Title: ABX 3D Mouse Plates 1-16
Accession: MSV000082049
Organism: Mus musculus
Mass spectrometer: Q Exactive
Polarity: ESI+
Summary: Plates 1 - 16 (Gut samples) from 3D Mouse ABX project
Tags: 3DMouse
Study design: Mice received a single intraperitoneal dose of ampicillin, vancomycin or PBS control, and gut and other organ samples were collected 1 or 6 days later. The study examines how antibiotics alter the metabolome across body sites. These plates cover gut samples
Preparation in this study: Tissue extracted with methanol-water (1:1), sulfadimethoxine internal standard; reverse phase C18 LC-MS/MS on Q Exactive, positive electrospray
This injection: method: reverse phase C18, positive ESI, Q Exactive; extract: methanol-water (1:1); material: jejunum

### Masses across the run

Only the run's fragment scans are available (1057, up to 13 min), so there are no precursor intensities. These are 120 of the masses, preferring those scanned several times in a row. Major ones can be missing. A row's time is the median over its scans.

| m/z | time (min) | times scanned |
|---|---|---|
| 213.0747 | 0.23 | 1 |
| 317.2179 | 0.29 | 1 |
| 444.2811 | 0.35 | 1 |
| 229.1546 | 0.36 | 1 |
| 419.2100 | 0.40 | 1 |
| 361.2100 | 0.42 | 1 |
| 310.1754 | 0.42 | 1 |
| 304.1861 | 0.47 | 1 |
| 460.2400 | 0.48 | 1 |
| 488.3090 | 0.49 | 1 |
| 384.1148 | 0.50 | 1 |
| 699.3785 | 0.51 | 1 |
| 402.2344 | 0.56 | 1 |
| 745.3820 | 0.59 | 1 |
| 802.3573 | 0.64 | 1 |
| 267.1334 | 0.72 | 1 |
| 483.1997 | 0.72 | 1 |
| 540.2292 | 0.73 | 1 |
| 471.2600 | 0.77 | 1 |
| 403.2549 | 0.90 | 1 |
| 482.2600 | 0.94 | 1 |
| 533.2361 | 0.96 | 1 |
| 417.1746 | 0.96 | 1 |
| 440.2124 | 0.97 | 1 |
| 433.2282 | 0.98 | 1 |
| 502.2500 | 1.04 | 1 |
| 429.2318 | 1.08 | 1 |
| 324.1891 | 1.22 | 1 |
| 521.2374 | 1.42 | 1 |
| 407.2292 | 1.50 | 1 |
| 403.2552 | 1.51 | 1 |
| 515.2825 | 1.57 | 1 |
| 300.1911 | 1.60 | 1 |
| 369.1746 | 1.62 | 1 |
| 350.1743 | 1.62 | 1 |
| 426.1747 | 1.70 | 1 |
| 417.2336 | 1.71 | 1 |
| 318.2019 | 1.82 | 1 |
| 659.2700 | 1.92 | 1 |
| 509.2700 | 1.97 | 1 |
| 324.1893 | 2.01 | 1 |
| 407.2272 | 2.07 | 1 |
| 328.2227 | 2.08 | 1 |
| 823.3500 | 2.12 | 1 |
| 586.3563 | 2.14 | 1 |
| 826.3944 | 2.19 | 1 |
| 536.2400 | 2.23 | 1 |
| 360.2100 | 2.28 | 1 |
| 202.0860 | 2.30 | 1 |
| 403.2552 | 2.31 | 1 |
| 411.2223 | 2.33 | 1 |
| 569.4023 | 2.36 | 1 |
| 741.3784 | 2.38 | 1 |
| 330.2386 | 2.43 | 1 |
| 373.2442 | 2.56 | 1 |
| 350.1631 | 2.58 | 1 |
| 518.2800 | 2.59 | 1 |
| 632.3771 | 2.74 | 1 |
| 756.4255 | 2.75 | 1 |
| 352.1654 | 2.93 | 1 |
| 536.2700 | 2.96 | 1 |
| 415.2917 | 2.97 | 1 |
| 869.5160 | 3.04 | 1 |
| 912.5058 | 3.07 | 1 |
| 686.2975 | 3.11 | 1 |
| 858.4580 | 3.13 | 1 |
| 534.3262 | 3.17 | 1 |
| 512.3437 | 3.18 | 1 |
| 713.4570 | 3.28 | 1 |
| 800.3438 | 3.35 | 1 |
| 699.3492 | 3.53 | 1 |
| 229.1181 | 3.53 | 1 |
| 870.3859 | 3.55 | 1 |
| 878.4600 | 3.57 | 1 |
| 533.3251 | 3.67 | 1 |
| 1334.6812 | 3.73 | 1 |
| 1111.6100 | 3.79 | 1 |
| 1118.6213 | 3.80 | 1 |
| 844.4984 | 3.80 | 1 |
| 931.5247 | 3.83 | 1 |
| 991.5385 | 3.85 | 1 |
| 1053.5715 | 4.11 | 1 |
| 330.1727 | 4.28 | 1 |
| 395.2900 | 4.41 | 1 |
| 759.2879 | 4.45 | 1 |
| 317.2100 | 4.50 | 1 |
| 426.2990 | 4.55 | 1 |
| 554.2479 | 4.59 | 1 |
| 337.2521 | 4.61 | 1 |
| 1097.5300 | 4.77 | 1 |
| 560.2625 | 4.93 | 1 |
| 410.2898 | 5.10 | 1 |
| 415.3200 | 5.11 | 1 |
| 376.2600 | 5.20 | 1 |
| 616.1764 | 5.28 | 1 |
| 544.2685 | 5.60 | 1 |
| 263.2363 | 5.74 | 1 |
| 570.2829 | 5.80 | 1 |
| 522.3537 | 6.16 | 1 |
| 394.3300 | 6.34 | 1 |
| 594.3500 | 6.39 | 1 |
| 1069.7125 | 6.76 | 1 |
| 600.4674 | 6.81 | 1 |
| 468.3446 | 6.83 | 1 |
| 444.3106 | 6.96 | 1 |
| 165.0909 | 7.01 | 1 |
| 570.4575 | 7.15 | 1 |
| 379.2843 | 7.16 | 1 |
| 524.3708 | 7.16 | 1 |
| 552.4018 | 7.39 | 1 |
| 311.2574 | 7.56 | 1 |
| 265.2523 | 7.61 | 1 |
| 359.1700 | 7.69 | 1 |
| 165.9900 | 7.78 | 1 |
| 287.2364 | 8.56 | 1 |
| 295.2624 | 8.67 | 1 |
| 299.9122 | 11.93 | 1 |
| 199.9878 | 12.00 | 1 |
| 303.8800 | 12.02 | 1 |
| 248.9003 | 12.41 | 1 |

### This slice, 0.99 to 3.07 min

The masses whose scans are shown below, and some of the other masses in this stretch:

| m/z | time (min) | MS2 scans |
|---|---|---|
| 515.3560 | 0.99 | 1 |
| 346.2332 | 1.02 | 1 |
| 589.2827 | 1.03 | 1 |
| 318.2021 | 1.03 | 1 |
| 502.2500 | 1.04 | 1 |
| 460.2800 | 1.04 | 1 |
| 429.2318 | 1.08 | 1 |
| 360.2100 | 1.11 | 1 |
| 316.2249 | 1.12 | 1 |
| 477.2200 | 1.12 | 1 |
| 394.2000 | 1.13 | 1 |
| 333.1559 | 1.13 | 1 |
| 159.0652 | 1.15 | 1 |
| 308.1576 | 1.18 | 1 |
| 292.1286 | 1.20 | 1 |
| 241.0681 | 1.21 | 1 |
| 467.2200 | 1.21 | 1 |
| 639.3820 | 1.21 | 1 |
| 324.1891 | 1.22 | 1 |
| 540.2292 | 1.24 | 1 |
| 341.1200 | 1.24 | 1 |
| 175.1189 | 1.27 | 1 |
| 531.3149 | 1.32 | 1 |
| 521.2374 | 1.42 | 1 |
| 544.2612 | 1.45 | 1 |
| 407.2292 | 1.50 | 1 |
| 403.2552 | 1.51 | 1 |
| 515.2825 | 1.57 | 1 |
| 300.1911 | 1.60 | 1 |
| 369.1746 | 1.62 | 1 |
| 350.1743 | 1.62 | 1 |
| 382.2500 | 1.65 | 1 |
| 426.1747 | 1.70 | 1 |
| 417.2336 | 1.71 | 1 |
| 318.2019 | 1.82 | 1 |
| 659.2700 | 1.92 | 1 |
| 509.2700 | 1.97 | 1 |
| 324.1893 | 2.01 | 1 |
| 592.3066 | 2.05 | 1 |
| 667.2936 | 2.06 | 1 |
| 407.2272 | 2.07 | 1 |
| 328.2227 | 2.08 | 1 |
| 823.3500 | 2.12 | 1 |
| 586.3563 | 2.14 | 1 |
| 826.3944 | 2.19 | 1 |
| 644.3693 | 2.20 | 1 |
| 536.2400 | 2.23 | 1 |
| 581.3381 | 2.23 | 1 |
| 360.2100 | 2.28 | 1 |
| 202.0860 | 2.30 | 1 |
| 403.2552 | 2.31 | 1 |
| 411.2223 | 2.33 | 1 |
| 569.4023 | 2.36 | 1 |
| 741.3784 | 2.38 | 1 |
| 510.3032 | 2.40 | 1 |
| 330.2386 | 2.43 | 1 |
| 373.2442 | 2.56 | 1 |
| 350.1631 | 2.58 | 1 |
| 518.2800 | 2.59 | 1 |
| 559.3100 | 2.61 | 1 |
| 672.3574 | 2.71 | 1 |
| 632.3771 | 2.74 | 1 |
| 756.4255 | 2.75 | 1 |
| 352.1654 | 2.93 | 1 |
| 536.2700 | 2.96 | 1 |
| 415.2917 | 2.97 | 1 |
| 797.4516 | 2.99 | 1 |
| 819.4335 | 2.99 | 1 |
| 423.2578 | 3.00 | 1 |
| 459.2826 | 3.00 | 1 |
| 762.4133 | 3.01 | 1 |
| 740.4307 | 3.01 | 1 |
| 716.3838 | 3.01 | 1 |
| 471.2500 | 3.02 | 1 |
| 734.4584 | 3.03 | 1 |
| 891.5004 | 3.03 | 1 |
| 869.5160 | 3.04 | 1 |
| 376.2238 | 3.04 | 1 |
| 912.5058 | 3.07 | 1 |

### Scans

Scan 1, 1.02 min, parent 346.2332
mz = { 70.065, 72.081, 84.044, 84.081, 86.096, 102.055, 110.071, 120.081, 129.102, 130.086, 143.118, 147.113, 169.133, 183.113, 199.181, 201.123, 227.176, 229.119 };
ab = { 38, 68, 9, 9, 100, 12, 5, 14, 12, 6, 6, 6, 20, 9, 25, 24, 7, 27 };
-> [M+H]+ of C16H31N3O5; a weak lead is Leu-Thr-Ile, CCC(C)C(NC(=O)C(NC(=O)C(N)CC(C)C)C(C)O)C(=O)O or something close to it. Class: Polypeptides.
Peak formulas, by exact mass: 70.065 C4H8N+ | 72.081 C4H10N+ | 84.044 C4H6NO+ | 84.081 C5H10N+ | 86.096 C5H12N+ | 102.055 C4H8NO2+ | 110.071 C5H8N3+ | 120.081 C8H10N+ | 130.086 C6H12NO2+ | 143.118 C7H15N2O+ | 147.113 C6H15N2O2+ | 169.133 C9H17N2O+ | 183.113 C9H15N2O2+ | 199.181 C11H23N2O+ | 201.123 C9H17N2O3+ | 227.176 C12H23N2O2+ | 229.119 C10H17N2O4+

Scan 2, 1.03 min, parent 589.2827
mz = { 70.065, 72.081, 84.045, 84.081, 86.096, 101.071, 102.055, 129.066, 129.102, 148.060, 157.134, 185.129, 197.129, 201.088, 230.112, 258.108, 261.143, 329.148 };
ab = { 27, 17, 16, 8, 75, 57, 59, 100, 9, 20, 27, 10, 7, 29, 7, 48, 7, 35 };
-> C24H41N6O11+; most likely C24H40N6O11 as [M+H]+. No structure assigned. Class: Carboxylic acids and derivatives.
Peak formulas, by exact mass: 70.065 C4H8N+ | 72.081 C4H10N+ | 84.045 C4H6NO+ | 84.081 C5H10N+ | 86.096 C5H12N+ | 101.071 C4H9N2O+ | 102.055 C4H8NO2+ | 129.066 C5H9N2O2+ | 148.060 C5H10NO4+ | 157.134 C8H17N2O+ | 185.129 C9H17N2O2+ | 197.129 C10H17N2O2+ | 201.088 C9H9N6+ | 258.108 C10H16N3O5+ | 329.148 C15H23NO7+•

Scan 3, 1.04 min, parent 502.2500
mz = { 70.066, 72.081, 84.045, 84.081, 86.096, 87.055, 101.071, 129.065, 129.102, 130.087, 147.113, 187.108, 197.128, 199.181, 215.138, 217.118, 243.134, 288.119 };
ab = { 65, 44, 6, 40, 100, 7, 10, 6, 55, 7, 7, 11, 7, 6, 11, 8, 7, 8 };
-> Tentative composition C24H33N6O6+. The selected precursor is its M+1 isotope peak.

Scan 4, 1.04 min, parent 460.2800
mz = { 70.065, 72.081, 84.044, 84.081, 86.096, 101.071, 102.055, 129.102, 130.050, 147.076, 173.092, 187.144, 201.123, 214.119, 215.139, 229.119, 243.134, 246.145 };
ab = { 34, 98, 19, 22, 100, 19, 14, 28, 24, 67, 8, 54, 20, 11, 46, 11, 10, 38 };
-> Tentative composition C21H44NNaO6P+. This spectrum alone may not be enough to confirm it.
Peak formulas, by exact mass: 70.065 C4H8N+ | 72.081 C4H10N+ | 84.044 C4H6NO+ | 84.081 C5H10N+ | 86.096 C5H12N+ | 102.055 C4H8NO2+ | 130.050 C5H8NO3+

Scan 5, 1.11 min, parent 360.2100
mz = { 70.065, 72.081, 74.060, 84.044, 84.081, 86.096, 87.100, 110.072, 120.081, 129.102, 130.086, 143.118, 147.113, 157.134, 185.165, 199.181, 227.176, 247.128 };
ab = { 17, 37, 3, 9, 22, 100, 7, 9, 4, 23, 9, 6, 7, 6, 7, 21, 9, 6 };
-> Formula candidates: C20H30N3OS+ 0.21. By mass alone: 157.134 C8H17N2O+, 147.113 C6H15N2O2+, 143.118 C7H15N2O+, 130.086 C6H12NO2+, 110.072 C5H8N3+, 86.096 C5H12N+, 84.081 C5H10N+, 84.044 C4H6NO+, 72.081 C4H10N+, 70.065 C4H8N+. Possible markers: 86.096 (leucine or isoleucine immonium), 84.081 (lysine or pipecolate immonium), 70.065 (proline immonium).

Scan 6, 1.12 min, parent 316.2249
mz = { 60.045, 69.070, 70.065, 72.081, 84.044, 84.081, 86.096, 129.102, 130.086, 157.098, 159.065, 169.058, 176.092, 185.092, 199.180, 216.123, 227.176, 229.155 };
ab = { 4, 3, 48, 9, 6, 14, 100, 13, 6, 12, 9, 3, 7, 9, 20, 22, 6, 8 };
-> By mass alone: 159.065 C7H11O4+, 157.098 C7H13N2O2+, 130.086 C6H12NO2+, 86.096 C5H12N+, 84.081 C5H10N+, 84.044 C4H6NO+, 72.081 C4H10N+, 70.065 C4H8N+. Possible markers: 86.096 (leucine or isoleucine immonium), 70.065 (proline immonium).

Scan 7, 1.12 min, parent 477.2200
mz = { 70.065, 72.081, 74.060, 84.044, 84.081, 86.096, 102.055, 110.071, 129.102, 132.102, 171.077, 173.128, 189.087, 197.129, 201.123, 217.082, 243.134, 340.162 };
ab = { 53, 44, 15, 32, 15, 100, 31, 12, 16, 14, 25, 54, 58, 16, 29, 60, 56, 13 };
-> Tentative composition C23H30N6NaO4+. Another ion of the same compound would help confirm this.
Peak formulas, by exact mass: 70.065 C4H8N+ | 72.081 C4H10N+ | 74.060 C3H8NO+ | 84.044 C4H6NO+ | 84.081 C5H10N+ | 86.096 C5H12N+ | 102.055 C4H8NO2+ | 110.071 C5H8N3+ | 132.102 C6H14NO2+ | 171.077 C7H11N2O3+ | 173.128 C8H17N2O2+ | 189.087 C7H13N2O4+ | 197.129 C10H17N2O2+ | 201.123 C9H17N2O3+ | 217.082 C9H12N3NaO2+• | 243.134 C11H19N2O4+ | 340.162 C15H21N6NaO2+•

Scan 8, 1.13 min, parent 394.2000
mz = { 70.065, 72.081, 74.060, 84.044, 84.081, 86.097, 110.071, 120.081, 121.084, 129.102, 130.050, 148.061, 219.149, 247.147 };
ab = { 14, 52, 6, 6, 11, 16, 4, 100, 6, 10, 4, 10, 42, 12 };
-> Formula candidates: C16H32N3O6S+ 0.50. By mass alone: 148.061 C5H10NO4+, 120.081 C8H10N+, 86.097 C5H12N+, 84.081 C5H10N+, 84.044 C4H6NO+, 74.060 C3H8NO+, 72.081 C4H10N+, 70.065 C4H8N+. Possible markers: 120.081 (phenylalanine immonium), 86.097 (leucine or isoleucine immonium).

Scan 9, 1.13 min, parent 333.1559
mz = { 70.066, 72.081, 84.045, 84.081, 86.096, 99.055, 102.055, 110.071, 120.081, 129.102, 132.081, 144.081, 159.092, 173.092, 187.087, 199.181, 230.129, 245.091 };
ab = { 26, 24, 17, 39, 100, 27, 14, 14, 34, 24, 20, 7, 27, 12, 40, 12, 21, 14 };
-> [M+H]+ of C16H20N4O4; probably CC(N)C(=O)NC(Cc1c[nH]c2ccccc12)C(=O)NCC(=O)O or a near isomer.
Peak formulas, by exact mass: 70.066 C4H8N+ | 72.081 C4H10N+ | 84.045 C4H6NO+ | 84.081 C5H10N+ | 86.096 C5H12N+ | 99.055 C4H7N2O+ | 102.055 C4H8NO2+ | 110.071 C5H8N3+ | 120.081 C8H10N+ | 132.081 C9H10N+ | 144.081 C10H10N+ | 159.092 C10H11N2+ | 173.092 C7H13N2O3+ | 187.087 C11H11N2O+ | 230.129 C13H16N3O+ | 245.091 C13H13N2O3+ (loss of C3H8N2O)

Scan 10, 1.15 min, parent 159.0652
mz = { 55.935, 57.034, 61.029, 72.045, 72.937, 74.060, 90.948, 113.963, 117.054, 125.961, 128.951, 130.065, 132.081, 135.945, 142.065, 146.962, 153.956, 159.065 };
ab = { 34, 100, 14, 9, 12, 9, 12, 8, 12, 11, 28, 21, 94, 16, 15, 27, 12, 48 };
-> Tentative composition C7H11O4+. This scan alone may not settle the call.

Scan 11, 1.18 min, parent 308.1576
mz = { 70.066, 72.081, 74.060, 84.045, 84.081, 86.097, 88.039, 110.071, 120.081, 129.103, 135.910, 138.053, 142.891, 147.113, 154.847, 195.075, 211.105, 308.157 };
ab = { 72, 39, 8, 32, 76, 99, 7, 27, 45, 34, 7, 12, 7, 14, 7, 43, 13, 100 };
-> C13H23N3NaO4+; most likely C13H23N3O4 as [M+Na]+. No structure assigned. This scan alone may not settle the call.
Peak formulas, by exact mass: 70.066 C4H8N+ | 72.081 C4H10N+ | 74.060 C3H8NO+ | 84.045 C4H6NO+ | 84.081 C5H10N+ | 86.097 C5H12N+ | 88.039 C3H6NO2+ | 110.071 C5H8N3+ | 120.081 C8H10N+ | 138.053 C5H9NNaO2+ | 147.113 C6H15N2O2+ | 195.075 C7H12N2NaO3+ | 211.105 C8H16N2NaO3+ (loss of C5H7NO) | 308.157 C13H23N3NaO4+ precursor

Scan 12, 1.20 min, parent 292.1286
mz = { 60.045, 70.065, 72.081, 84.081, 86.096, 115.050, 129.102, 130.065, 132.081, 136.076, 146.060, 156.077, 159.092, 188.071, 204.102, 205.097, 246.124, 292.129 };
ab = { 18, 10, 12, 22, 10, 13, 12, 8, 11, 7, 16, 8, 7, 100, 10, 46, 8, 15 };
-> [M+H]+ of C14H17N3O4; probably NC(CO)C(=O)NC(Cc1c[nH]c2ccccc12)C(=O)O or a near isomer.
Peak formulas, by exact mass: 60.045 C2H6NO+ | 70.065 C4H8N+ | 72.081 C4H10N+ | 84.081 C5H10N+ | 86.096 C5H12N+ | 115.050 C4H7N2O2+ | 130.065 C9H8N+ | 132.081 C9H10N+ | 136.076 C8H10NO+ | 146.060 C9H8NO+ | 156.077 C6H10N3O2+ | 159.092 C10H11N2+ | 188.071 C11H10NO2+ | 204.102 C12H14NO2+ (loss of C2H4N2O2) | 205.097 C11H13N2O2+ (loss of C3H5NO2) | 246.124 C13H16N3O2+ (loss of CH2O2) | 292.129 C14H18N3O4+ precursor

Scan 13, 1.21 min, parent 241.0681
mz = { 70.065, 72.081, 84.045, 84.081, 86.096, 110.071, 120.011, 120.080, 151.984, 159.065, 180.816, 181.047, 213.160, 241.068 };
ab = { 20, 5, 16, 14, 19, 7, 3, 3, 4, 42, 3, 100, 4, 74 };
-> Precursor loses C2H4O2 to 181.047. By mass alone: 159.065 C7H11O4+, 110.071 C5H8N3+, 84.045 C4H6NO+, 70.065 C4H8N+. Possible markers: 84.045 (glutamate or glutamine fragment), 70.065 (proline immonium).

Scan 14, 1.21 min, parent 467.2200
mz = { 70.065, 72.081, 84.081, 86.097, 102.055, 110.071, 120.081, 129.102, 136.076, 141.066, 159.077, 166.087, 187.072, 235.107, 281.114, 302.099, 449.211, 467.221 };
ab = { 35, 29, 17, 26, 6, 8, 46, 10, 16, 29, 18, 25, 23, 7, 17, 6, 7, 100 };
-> Formula candidates: C23H35N2O6S+ 0.42. Precursor loses H2O to 449.211. By mass alone: 166.087 C9H12NO2+, 159.077 C6H11N2O3+, 141.066 C6H9N2O2+, 136.076 C8H10NO+, 120.081 C8H10N+, 110.071 C5H8N3+, 102.055 C4H8NO2+, 86.097 C5H12N+, 84.081 C5H10N+, 72.081 C4H10N+, 70.065 C4H8N+. Possible markers: 136.076 (tyrosine immonium), 120.081 (phenylalanine immonium), 110.071 (histidine immonium).

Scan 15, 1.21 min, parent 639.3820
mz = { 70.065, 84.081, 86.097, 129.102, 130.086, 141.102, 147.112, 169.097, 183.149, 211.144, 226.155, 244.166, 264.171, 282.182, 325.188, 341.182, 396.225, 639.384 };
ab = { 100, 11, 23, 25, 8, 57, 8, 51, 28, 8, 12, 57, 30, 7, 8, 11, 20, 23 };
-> [M+H]+ of C29H50N8O8; a weak lead is CC(C)CC(NC(=O)C1CCCN1C(=O)C(C)N)C(=O)NC(CC(N)=O)C(=O)N1CCCC1C(=O)NC(CCCCN)C(=O)O or something close to it.
Structure candidates for C29H50N8O8 [M+H]+, most likely first: CC(C)CC(NC(=O)C1CCCN1C(=O)C(C)N)C(=O)NC(CC(N)=O)C(=O)N1CCCC1C(=O)NC(CCCCN)C(=O)O (28%) | none of these (72%)
Peak formulas, by exact mass: 70.065 C4H8N+ | 84.081 C5H10N+ | 86.097 C5H12N+ | 130.086 C6H12NO2+ | 141.102 C7H13N2O+ | 147.112 C6H15N2O2+ | 169.097 C8H13N2O2+ | 183.149 C10H19N2O+ | 211.144 C11H19N2O2+ | 226.155 C11H20N3O2+ | 244.166 C11H22N3O3+ | 264.171 C14H22N3O2+ | 282.182 C14H24N3O3+ | 341.182 C15H25N4O5+ | 639.384 C29H51N8O8+ precursor

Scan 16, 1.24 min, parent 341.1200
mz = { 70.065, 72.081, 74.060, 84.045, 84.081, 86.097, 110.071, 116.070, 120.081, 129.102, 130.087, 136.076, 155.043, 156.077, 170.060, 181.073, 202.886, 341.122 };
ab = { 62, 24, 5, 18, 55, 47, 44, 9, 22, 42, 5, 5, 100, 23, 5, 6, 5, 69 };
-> Tentative composition C15H18N4NaO4+. Another ion of the same compound would help confirm this.
Peak formulas, by exact mass: 70.065 C4H8N+ | 72.081 C4H10N+ | 74.060 C3H8NO+ | 84.045 C4H6NO+ | 84.081 C5H10N+ | 86.097 C5H12N+ | 110.071 C5H8N3+ | 116.070 C5H10NO2+ | 120.081 C8H10N+ | 130.087 C6H12NO2+ | 136.076 C8H10NO+ | 155.043 C4H8N2NaO3+ | 156.077 C6H10N3O2+ | 170.060 C11H8NO+ | 181.073 C10H10N2Na+ | 341.122 C15H18N4NaO4+ precursor

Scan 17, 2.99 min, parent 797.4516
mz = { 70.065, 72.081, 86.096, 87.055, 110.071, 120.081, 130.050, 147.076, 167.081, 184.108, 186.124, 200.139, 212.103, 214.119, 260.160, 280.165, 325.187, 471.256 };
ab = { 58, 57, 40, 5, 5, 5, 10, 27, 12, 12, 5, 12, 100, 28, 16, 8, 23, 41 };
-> C35H61N10O11+; most likely C35H60N10O11 as [M+H]+. No structure assigned. Class: Polypeptides.
Peak formulas, by exact mass: 70.065 C4H8N+ | 72.081 C4H10N+ | 86.096 C5H12N+ | 87.055 C3H7N2O+ | 110.071 C5H8N3+ | 120.081 C8H10N+ | 130.050 C5H8NO3+ | 147.076 C5H11N2O3+ | 167.081 C8H11N2O2+ | 184.108 C8H14N3O2+ | 186.124 C8H16N3O2+ | 200.139 C9H18N3O2+ | 212.103 C9H14N3O3+ | 214.119 C9H16N3O3+ | 260.160 C11H22N3O4+ | 280.165 C14H22N3O3+ | 325.187 C15H25N4O4+

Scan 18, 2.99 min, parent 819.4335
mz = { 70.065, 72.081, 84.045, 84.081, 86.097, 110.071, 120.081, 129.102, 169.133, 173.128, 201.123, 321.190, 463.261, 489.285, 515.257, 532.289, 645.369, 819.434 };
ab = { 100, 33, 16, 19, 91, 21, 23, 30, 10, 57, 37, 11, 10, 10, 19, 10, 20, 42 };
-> Comes out with scan 17, and the two masses fit one molecule, C35H60N10O11, as [M+H]+ there and [M+Na]+ here. So this ion is probably C35H60N10NaO11+.
Peak formulas, by exact mass: 70.065 C4H8N+ | 72.081 C4H10N+ | 84.045 C4H6NO+ | 84.081 C5H10N+ | 86.097 C5H12N+ | 110.071 C5H8N3+ | 120.081 C8H10N+ | 169.133 C9H17N2O+ | 173.128 C8H17N2O2+ | 201.123 C9H17N2O3+ | 819.434 C35H60N10NaO11+ precursor

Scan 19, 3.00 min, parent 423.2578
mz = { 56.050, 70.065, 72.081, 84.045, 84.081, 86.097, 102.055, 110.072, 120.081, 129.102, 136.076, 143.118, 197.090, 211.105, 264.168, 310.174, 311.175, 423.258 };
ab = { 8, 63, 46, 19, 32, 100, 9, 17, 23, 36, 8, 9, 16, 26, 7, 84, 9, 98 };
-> Tentative composition C19H36N4NaO5+.
Peak formulas, by exact mass: 56.050 C3H6N+ | 70.065 C4H8N+ | 72.081 C4H10N+ | 84.045 C4H6NO+ | 84.081 C5H10N+ | 86.097 C5H12N+ | 102.055 C4H8NO2+ | 110.072 C5H8N3+ | 120.081 C8H10N+ | 136.076 C8H10NO+ | 143.118 C7H15N2O+ | 197.090 C7H14N2NaO3+ | 211.105 C8H16N2NaO3+ | 264.168 C12H23N3NaO2+ | 310.174 C13H25N3NaO4+ | 423.258 C19H36N4NaO5+ precursor

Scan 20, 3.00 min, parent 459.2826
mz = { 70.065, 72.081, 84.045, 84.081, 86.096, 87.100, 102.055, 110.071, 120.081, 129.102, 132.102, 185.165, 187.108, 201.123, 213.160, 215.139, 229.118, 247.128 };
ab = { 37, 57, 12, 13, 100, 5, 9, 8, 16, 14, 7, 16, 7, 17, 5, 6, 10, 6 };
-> Tentative composition C21H39N4O7+.
Peak formulas, by exact mass: 70.065 C4H8N+ | 72.081 C4H10N+ | 84.045 C4H6NO+ | 84.081 C5H10N+ | 86.096 C5H12N+ | 102.055 C4H8NO2+ | 110.071 C5H8N3+ | 120.081 C8H10N+ | 132.102 C6H14NO2+ | 185.165 C10H21N2O+ | 187.108 C8H15N2O3+ | 201.123 C9H17N2O3+ | 213.160 C11H21N2O2+ | 215.139 C10H19N2O3+ | 229.118 C10H17N2O4+ | 247.128 C10H19N2O5+

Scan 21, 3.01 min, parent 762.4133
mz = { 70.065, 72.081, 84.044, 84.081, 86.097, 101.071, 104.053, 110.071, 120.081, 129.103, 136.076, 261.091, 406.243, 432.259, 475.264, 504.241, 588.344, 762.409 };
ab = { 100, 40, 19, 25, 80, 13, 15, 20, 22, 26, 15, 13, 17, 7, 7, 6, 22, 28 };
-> By mass alone: 136.076 C8H10NO+, 120.081 C8H10N+, 110.071 C5H8N3+, 101.071 C4H9N2O+, 86.097 C5H12N+, 84.081 C5H10N+, 84.044 C4H6NO+, 72.081 C4H10N+, 70.065 C4H8N+. Possible markers: 136.076 (tyrosine immonium), 120.081 (phenylalanine immonium), 110.071 (histidine immonium).

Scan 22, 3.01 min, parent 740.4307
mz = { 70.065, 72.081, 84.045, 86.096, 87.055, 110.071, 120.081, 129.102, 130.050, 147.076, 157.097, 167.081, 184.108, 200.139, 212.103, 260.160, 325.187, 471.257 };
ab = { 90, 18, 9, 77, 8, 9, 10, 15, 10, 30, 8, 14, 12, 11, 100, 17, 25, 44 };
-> By mass alone: 167.081 C8H11N2O2+, 157.097 C7H13N2O2+, 147.076 C5H11N2O3+, 130.050 C5H8NO3+, 120.081 C8H10N+, 110.071 C5H8N3+, 87.055 C3H7N2O+, 86.096 C5H12N+, 84.045 C4H6NO+, 72.081 C4H10N+, 70.065 C4H8N+. Possible markers: 86.096 (leucine or isoleucine immonium), 70.065 (proline immonium).

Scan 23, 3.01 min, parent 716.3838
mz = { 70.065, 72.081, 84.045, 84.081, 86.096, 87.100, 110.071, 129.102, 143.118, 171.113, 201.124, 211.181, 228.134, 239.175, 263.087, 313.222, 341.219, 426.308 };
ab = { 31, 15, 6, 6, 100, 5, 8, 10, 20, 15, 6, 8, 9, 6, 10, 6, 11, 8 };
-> Tentative composition C31H54N7O12+.
Peak formulas, by exact mass: 70.065 C4H8N+ | 72.081 C4H10N+ | 84.045 C4H6NO+ | 84.081 C5H10N+ | 86.096 C5H12N+ | 110.071 C5H8N3+ | 143.118 C7H15N2O+ | 171.113 C8H15N2O2+ | 201.124 C9H17N2O3+ | 211.181 C12H23N2O+ | 228.134 C10H18N3O3+ | 239.175 C13H23N2O2+ | 263.087 C9H15N2O7+ | 341.219 C16H29N4O4+

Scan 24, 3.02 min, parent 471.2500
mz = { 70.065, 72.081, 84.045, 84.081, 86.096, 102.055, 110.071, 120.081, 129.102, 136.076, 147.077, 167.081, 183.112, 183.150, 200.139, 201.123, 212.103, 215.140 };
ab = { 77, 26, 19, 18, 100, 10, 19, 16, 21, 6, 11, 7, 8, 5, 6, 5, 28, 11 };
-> By mass alone: 147.077 C5H11N2O3+, 136.076 C8H10NO+, 120.081 C8H10N+, 110.071 C5H8N3+, 102.055 C4H8NO2+, 86.096 C5H12N+, 84.081 C5H10N+, 84.045 C4H6NO+, 72.081 C4H10N+, 70.065 C4H8N+. Possible markers: 120.081 (phenylalanine immonium), 110.071 (histidine immonium), 86.096 (leucine or isoleucine immonium).

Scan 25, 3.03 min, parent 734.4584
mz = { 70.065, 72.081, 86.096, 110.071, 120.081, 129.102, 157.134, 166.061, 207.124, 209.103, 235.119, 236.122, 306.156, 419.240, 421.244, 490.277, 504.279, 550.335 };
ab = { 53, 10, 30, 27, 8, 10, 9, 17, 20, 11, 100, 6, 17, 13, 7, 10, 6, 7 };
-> C35H60N9O8+; most likely C35H59N9O8 as [M+H]+. No structure assigned. This scan alone may not settle the call.
Peak formulas, by exact mass: 70.065 C4H8N+ | 72.081 C4H10N+ | 86.096 C5H12N+ | 110.071 C5H8N3+ | 120.081 C8H10N+ | 157.134 C8H17N2O+ | 166.061 C7H8N3O2+ | 207.124 C10H15N4O+ | 209.103 C9H13N4O2+ | 235.119 C11H15N4O2+ | 421.244 C21H33N4O5+ | 490.277 C23H36N7O5+ | 504.279 C20H38N7O8+ | 550.335 C26H44N7O6+

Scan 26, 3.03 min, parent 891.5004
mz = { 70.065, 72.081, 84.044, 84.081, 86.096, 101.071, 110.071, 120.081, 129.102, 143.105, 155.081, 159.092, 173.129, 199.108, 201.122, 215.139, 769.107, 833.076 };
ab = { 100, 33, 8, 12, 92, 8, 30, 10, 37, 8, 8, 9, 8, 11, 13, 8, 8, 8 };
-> By mass alone: 159.092 C10H11N2+, 155.081 C7H11N2O2+, 120.081 C8H10N+, 110.071 C5H8N3+, 101.071 C4H9N2O+, 86.096 C5H12N+, 84.081 C5H10N+, 84.044 C4H6NO+, 72.081 C4H10N+, 70.065 C4H8N+. Possible markers: 110.071 (histidine immonium), 86.096 (leucine or isoleucine immonium), 70.065 (proline immonium).

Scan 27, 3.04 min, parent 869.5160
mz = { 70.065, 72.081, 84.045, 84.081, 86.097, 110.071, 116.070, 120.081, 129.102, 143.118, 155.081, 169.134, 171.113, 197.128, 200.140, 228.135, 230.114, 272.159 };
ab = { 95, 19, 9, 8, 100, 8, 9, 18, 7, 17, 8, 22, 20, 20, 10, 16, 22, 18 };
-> By mass alone: 171.113 C8H15N2O2+, 169.134 C9H17N2O+, 143.118 C7H15N2O+, 120.081 C8H10N+, 116.070 C5H10NO2+, 110.071 C5H8N3+, 86.097 C5H12N+, 84.081 C5H10N+, 84.045 C4H6NO+, 72.081 C4H10N+, 70.065 C4H8N+. Possible markers: 120.081 (phenylalanine immonium), 86.097 (leucine or isoleucine immonium), 70.065 (proline immonium).

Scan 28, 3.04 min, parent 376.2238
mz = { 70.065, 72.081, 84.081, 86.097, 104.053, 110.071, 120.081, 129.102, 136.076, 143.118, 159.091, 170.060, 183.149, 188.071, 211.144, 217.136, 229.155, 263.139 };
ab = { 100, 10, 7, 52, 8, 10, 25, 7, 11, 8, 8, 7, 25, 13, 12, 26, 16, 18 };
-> C20H30N3O4+; most likely C20H29N3O4 as [M+H]+. No structure assigned.
Peak formulas, by exact mass: 70.065 C4H8N+ | 72.081 C4H10N+ | 84.081 C5H10N+ | 86.097 C5H12N+ | 110.071 C5H8N3+ | 120.081 C8H10N+ | 136.076 C8H10NO+ | 143.118 C7H15N2O+ | 159.091 C10H11N2+ | 170.060 C11H8NO+ | 183.149 C10H19N2O+ | 188.071 C11H10NO2+ | 211.144 C11H19N2O2+ | 229.155 C11H21N2O3+ | 263.139 C14H19N2O3+

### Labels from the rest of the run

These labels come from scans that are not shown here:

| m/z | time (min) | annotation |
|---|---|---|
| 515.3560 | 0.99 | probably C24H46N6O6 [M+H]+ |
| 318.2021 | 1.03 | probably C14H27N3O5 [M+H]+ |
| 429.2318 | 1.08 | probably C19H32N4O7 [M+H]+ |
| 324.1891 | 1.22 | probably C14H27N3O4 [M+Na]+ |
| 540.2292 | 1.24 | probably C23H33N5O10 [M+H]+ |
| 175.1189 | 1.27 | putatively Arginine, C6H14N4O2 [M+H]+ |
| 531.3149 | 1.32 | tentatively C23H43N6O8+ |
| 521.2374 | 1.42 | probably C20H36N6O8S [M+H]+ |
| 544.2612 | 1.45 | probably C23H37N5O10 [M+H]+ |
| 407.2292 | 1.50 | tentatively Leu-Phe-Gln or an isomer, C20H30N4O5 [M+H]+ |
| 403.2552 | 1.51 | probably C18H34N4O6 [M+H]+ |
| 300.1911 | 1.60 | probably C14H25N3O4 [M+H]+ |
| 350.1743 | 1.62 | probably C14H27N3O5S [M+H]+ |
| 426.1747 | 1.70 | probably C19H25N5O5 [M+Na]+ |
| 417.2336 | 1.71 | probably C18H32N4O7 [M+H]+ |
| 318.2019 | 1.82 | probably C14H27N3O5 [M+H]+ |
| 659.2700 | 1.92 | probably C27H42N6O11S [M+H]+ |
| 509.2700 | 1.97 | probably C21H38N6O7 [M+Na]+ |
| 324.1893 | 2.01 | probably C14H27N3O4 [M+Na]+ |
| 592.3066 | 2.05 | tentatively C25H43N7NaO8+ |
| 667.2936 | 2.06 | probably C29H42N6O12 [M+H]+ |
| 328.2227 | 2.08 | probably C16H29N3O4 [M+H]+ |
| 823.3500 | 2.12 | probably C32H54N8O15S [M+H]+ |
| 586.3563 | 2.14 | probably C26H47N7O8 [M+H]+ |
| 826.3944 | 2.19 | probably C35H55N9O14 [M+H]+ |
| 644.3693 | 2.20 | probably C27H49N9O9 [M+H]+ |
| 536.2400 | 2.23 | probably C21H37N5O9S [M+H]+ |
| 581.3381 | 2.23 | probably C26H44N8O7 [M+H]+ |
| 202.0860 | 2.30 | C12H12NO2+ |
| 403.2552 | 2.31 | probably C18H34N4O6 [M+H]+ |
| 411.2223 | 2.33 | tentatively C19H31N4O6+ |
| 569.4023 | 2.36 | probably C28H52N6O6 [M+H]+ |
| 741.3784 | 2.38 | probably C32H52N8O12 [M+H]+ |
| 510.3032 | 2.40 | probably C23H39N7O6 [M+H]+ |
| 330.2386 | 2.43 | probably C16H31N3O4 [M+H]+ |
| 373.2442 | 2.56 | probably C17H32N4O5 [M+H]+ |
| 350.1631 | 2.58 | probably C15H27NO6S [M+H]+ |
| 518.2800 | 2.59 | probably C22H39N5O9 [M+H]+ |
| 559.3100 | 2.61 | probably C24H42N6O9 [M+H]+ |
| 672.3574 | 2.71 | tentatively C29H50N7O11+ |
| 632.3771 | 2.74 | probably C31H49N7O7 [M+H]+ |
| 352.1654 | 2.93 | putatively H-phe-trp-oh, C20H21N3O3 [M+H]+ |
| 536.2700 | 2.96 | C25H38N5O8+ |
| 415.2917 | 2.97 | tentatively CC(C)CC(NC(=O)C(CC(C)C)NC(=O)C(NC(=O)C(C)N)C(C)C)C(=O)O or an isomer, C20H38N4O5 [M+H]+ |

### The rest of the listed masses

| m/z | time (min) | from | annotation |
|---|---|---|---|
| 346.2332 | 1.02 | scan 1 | tentatively Leu-Thr-Ile or an isomer, C16H31N3O5 [M+H]+ |
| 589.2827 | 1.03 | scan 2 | probably C24H40N6O11 [M+H]+ |
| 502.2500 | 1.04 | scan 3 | perhaps an isotope peak of C24H33N6O6+ |
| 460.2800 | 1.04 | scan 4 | tentatively C21H44NNaO6P+ |
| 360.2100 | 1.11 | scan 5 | unknown |
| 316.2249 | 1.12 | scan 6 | unknown |
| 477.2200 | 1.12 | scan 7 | tentatively C23H30N6NaO4+ |
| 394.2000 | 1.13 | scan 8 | unknown |
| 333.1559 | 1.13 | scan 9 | likely CC(N)C(=O)NC(Cc1c[nH]c2ccccc12)C(=O)NCC(=O)O or an isomer, C16H20N4O4 [M+H]+ |
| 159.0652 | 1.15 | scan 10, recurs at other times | tentatively C7H11O4+ (perhaps background, or a peak's tail) |
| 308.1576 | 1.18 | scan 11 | probably C13H23N3O4 [M+Na]+ |
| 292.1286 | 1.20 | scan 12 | likely NC(CO)C(=O)NC(Cc1c[nH]c2ccccc12)C(=O)O or an isomer, C14H17N3O4 [M+H]+ |
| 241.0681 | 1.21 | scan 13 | unknown |
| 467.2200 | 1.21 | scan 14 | unknown |
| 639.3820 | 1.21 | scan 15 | tentatively CC(C)CC(NC(=O)C1CCCN1C(=O)C(C)N)C(=O)NC(CC(N)=O)C(=O)N1CCCC1C(=O)NC(CCCCN)C(=O)O or an isomer, C29H50N8O8 [M+H]+ |
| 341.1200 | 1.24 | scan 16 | tentatively C15H18N4NaO4+ |
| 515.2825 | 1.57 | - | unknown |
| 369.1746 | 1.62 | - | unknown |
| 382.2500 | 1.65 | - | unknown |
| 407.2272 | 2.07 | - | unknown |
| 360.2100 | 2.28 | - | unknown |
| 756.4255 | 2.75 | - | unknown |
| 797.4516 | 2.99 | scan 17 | probably C35H60N10O11 [M+H]+ |
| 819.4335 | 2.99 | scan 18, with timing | probably [M+Na]+ of the molecule that gives 797.4516 (C35H60N10O11) |
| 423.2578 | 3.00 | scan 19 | tentatively C19H36N4NaO5+ |
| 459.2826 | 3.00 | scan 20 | tentatively C21H39N4O7+ |
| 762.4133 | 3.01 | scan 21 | unknown |
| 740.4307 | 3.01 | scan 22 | unknown |
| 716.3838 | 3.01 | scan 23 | tentatively C31H54N7O12+ |
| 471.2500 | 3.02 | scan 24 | unknown |
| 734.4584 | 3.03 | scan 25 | probably C35H59N9O8 [M+H]+ |
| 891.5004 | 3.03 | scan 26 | unknown |
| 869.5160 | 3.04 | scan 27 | unknown |
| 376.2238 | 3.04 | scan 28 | probably C20H29N3O4 [M+H]+ |
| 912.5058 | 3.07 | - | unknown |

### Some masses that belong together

- At 2.99 min, 2 masses probably come from one molecule, C35H60N10O11: 797.4516 [M+H]+ and 819.4335 [M+Na]+.